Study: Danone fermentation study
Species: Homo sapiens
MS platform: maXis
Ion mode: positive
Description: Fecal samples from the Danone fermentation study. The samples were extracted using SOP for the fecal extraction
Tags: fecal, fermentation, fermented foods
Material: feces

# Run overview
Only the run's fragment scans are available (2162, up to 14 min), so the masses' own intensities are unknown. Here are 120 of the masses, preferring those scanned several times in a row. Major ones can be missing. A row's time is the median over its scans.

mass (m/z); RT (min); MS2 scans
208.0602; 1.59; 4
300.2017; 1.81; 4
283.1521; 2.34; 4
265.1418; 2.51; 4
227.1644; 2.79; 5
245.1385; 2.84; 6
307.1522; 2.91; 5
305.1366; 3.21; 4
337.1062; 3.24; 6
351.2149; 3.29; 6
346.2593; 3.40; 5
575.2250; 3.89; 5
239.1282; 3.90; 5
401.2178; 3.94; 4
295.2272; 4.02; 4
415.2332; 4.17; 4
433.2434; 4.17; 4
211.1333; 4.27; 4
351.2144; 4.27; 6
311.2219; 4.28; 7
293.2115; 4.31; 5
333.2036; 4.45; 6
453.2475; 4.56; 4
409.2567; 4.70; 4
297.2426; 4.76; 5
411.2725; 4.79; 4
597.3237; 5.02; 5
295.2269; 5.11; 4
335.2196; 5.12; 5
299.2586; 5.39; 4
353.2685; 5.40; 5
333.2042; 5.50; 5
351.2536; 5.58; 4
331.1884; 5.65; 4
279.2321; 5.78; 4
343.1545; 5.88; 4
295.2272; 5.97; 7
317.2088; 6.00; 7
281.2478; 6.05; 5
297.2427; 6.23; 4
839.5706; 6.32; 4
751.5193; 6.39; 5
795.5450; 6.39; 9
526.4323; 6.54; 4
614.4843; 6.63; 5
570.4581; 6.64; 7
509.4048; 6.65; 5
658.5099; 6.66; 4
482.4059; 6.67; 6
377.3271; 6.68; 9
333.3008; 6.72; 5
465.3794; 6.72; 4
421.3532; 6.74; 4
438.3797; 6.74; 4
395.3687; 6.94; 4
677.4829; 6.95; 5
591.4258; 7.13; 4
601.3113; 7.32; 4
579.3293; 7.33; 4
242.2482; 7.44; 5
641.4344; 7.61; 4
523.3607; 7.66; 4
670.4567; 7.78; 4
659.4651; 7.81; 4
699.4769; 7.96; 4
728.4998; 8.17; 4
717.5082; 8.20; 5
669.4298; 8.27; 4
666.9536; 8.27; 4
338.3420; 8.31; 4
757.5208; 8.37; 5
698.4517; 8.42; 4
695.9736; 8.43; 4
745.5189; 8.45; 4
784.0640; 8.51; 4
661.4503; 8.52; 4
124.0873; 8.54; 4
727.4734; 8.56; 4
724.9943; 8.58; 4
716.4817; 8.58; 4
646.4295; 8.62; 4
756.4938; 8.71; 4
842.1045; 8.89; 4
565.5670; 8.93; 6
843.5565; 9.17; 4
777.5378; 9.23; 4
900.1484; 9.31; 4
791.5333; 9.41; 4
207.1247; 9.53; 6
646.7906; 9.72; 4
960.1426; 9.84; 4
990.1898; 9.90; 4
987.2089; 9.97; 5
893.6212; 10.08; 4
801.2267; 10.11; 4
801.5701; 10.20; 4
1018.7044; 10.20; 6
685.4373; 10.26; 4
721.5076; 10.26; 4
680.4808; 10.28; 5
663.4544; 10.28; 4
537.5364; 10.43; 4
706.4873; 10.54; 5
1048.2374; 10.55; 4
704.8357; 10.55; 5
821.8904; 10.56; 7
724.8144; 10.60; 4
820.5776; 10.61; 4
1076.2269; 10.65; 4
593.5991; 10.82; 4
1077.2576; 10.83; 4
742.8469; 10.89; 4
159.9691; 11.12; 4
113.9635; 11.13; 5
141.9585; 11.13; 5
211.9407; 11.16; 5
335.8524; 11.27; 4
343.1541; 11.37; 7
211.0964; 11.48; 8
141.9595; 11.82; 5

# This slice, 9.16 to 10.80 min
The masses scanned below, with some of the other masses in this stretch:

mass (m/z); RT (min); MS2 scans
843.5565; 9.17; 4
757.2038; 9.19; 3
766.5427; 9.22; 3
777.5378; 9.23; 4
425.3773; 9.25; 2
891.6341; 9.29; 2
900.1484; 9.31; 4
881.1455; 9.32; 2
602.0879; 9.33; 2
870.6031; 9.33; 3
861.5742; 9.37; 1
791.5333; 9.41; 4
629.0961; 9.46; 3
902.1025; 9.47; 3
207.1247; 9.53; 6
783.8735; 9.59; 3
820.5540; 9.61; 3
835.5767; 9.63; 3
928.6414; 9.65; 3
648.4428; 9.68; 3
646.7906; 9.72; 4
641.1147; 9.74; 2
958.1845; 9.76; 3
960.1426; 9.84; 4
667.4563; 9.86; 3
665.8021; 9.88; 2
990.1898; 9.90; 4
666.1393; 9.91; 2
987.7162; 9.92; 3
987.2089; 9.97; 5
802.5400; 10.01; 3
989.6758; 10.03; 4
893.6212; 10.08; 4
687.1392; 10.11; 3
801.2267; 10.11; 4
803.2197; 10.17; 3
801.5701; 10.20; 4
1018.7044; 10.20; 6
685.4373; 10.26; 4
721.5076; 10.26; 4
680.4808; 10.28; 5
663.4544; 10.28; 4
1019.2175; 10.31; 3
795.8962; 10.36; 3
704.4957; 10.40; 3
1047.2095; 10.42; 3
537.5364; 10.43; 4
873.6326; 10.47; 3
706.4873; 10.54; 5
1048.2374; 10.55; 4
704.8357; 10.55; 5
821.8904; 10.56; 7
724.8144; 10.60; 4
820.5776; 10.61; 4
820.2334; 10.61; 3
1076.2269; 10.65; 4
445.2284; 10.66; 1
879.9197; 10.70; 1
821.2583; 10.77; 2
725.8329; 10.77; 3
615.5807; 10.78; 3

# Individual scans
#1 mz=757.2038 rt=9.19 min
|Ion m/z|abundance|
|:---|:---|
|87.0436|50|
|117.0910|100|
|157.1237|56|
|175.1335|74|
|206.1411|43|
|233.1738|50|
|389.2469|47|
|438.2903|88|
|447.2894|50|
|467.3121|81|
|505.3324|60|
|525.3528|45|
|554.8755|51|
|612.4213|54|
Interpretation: Small ions: 87.0436 C4H7O2+. Formula: undetermined. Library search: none.

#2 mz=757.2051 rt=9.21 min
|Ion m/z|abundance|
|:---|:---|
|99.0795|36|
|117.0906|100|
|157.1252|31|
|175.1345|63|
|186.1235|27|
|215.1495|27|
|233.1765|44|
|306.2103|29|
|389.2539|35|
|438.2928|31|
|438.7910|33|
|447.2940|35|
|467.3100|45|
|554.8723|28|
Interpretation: Formula: undetermined. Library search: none.

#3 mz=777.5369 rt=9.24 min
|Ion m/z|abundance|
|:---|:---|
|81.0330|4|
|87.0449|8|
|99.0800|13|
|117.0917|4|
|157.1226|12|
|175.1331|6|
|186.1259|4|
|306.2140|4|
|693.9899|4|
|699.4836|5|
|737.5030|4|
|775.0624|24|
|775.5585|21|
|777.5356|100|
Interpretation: Small ions: 117.0917 C6H13O2+, 87.0449 C4H7O2+. Formula: undetermined. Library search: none.

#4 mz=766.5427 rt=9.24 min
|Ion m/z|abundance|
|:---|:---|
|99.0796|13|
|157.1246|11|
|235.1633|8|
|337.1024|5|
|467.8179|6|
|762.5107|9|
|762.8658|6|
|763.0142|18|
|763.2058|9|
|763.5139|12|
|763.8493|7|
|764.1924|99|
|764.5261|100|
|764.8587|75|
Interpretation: Best ion formula, uncertain: C43H77NO8P+. A better scan would help confirm this. Much of the strong signal is not assigned to this ion.

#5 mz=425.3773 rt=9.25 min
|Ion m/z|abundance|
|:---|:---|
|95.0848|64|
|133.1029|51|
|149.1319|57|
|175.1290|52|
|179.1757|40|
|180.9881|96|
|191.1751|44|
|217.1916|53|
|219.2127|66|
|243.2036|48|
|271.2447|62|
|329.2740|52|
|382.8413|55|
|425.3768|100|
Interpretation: Best ion formula, uncertain: C30H49O+. Much of the strong signal is not assigned to this ion.

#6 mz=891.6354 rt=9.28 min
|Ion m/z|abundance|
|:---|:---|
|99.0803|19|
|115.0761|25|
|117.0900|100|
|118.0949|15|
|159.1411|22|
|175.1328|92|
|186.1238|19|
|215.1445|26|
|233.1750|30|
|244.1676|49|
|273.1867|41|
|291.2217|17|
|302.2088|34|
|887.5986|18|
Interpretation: Small ions: 115.0761 C6H11O2+. Formula: undetermined. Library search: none.

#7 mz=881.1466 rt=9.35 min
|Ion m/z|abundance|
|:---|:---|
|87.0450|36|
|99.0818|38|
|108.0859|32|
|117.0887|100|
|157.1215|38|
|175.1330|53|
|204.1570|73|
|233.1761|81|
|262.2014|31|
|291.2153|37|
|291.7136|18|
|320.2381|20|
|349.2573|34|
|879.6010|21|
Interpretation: Small ions: 87.0450 C4H7O2+. Formula: undetermined. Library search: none.

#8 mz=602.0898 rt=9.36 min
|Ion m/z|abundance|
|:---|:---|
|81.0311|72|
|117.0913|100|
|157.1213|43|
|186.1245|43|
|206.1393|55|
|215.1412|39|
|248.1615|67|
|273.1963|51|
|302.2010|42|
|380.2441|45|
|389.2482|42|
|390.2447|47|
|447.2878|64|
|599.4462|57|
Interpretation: Formula: undetermined. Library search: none.

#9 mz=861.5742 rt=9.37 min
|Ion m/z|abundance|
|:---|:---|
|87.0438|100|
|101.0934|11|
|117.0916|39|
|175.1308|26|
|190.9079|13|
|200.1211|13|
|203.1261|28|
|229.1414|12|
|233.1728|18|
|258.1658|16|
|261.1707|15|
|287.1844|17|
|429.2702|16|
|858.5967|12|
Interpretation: Small ions: 117.0916 C6H13O2+, 87.0438 C4H7O2+. Formula: undetermined. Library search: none.

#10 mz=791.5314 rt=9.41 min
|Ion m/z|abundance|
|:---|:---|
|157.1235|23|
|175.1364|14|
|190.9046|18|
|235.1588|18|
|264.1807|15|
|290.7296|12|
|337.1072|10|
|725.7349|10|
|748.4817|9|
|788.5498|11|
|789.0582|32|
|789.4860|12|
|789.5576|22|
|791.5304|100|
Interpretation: Small ions: 157.1235 C9H17O2+. Formula: undetermined. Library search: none.

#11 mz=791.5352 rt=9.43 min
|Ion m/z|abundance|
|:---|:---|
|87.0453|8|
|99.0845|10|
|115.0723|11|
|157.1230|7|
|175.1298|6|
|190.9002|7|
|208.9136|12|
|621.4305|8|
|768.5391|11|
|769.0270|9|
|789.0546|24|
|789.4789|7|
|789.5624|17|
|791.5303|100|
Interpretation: Small ions: 157.1230 C9H17O2+, 87.0453 C4H7O2+. Formula: undetermined. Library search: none.

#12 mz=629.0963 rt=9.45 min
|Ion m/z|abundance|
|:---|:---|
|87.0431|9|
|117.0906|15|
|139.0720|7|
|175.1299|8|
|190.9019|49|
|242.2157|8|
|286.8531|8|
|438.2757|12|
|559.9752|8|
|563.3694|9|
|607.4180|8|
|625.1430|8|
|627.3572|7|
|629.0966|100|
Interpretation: Small ions: 87.0431 C4H7O2+. Formula: undetermined. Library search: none.

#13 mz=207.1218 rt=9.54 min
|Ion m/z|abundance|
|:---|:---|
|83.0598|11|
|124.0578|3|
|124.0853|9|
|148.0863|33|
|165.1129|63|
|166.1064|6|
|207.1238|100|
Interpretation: C10H15N4O+; most likely C10H14N4O as [M+H]+. No structure assigned. Estimated probability 0.79.
Peaks:
- 207.1238 = precursor
- 165.1129 = C8H13N4+
- 148.0863 = C8H10N3+
- 83.0598 = C4H7N2+

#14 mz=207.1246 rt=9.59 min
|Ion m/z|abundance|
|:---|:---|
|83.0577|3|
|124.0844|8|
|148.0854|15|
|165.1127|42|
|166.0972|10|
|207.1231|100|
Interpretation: C10H15N4O+; most likely C10H14N4O as [M+H]+. No structure assigned. A better scan would help confirm this. Estimated probability 0.89.
Peaks:
- 207.1231 = precursor
- 166.0972 = C8H12N3O+
- 165.1127 = C8H13N4+

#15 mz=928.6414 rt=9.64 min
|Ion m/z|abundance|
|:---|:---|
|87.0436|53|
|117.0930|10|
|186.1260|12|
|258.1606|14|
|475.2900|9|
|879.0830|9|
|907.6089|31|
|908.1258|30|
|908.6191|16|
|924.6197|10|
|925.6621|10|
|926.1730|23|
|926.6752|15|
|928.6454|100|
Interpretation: Small ions: 87.0436 C4H7O2+. Formula: undetermined. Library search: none.

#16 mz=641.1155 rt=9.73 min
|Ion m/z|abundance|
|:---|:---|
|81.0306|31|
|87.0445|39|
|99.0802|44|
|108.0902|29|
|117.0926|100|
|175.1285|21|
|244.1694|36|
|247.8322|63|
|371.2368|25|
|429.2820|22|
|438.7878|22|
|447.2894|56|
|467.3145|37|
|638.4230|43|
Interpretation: Best ion formula, uncertain: C30H25O16+. A better scan would help confirm this. Much of the strong signal is not assigned to this ion.

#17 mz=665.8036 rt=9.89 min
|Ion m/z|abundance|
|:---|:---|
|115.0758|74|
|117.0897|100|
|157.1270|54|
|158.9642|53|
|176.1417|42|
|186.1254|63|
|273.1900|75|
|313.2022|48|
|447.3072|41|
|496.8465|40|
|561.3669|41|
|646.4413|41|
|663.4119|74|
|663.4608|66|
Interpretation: Likely inorganic or metal-containing ion. A better scan would help confirm this. Estimated probability 0.78.

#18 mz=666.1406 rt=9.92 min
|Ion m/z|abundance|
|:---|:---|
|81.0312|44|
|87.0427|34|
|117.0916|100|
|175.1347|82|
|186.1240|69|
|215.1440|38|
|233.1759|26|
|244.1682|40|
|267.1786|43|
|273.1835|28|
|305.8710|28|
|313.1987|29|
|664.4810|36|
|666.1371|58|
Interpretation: Likely inorganic or metal-containing ion. A better scan would help confirm this. Estimated probability 0.78.

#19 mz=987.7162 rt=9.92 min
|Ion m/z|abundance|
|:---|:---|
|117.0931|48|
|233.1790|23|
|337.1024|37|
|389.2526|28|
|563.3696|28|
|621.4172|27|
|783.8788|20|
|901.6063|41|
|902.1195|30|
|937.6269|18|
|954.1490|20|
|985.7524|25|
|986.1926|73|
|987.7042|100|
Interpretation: Best ion formula, uncertain: C57H100N2O9P+.

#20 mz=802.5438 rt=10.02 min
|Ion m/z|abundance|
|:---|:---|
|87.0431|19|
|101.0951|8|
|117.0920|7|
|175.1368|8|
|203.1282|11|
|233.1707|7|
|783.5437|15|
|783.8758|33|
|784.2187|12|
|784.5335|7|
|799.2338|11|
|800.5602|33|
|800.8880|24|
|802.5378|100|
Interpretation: Precursor loses H2O to 784.5335. Small ions: 117.0920 C6H13O2+, 87.0431 C4H7O2+. Formula: undetermined. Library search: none.

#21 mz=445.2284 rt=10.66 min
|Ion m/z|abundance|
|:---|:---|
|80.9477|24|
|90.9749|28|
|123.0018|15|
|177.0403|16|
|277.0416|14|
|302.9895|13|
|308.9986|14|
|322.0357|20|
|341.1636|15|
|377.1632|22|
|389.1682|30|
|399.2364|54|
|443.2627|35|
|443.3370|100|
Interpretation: Precursor loses C4H8 to 389.1682. Formula: undetermined. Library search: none.

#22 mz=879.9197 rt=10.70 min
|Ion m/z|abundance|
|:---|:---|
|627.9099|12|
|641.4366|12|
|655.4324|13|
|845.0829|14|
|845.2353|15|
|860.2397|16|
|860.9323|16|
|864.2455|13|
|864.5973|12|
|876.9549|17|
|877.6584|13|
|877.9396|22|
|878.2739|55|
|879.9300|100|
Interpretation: Formula: undetermined. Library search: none.

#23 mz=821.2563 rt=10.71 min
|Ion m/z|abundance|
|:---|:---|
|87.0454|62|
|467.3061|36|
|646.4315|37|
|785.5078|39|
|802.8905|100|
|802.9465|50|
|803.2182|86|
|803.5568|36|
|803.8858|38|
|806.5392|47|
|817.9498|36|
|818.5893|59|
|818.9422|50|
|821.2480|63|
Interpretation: Best ion formula, uncertain: C34H46NO22+. The selected precursor is its M+1 isotope peak.

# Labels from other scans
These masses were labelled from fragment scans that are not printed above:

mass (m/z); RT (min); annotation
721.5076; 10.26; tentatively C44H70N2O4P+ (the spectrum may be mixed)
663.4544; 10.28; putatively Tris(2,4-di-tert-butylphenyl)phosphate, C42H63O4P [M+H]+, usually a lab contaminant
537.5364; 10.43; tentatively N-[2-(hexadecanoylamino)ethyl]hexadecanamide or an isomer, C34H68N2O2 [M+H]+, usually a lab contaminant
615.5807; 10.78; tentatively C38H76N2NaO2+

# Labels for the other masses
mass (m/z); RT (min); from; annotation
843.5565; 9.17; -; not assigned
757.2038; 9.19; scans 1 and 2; not assigned
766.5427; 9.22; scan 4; tentatively C43H77NO8P+ (the spectrum may be mixed)
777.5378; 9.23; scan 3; not assigned
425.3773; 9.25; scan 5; tentatively C30H49O+ (the spectrum may be mixed)
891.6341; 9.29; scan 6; not assigned
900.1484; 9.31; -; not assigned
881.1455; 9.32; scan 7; not assigned
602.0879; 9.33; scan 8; not assigned
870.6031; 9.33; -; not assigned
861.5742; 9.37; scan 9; not assigned
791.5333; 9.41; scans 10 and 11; not assigned
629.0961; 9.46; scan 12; not assigned
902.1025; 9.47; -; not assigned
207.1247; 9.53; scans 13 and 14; probably C10H14N4O [M+H]+
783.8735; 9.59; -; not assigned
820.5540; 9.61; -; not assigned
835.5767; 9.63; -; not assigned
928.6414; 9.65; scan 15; not assigned
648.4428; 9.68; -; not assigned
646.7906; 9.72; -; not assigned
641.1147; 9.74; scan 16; tentatively C30H25O16+ (the spectrum may be mixed)
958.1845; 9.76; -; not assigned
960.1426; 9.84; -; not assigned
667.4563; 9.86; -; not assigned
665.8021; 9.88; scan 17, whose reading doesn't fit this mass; not assigned
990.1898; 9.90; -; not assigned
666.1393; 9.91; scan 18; probably an inorganic or metal-containing ion
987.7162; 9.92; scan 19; tentatively C57H100N2O9P+
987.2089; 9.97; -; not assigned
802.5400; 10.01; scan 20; not assigned
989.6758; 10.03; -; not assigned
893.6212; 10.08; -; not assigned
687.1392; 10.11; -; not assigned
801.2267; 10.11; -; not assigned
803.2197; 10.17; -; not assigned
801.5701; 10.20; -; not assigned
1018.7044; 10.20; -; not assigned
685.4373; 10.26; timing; probably [M+Na]+ of the molecule that gives 663.4544 (putatively Tris(2,4-di-tert-butylphenyl)phosphate), usually a lab contaminant
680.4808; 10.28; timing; probably [M+NH4]+ of the molecule that gives 663.4544 (putatively Tris(2,4-di-tert-butylphenyl)phosphate), usually a lab contaminant
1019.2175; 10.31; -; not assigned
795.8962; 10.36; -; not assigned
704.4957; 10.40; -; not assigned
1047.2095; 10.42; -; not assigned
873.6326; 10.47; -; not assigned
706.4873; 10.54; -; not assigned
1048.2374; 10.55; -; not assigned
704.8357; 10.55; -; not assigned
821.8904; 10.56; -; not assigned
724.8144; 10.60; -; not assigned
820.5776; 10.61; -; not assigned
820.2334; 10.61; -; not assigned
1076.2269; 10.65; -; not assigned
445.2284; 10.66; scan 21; not assigned
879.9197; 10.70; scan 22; not assigned
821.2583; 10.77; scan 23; perhaps an isotope peak of C34H46NO22+
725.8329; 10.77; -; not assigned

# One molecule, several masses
- At 10.28 min, 3 masses probably come from one molecule, putatively Tris(2,4-di-tert-butylphenyl)phosphate (C42H63O4P), usually a lab contaminant: 663.4544 [M+H]+, 685.4373 [M+Na]+ and 680.4808 [M+NH4]+.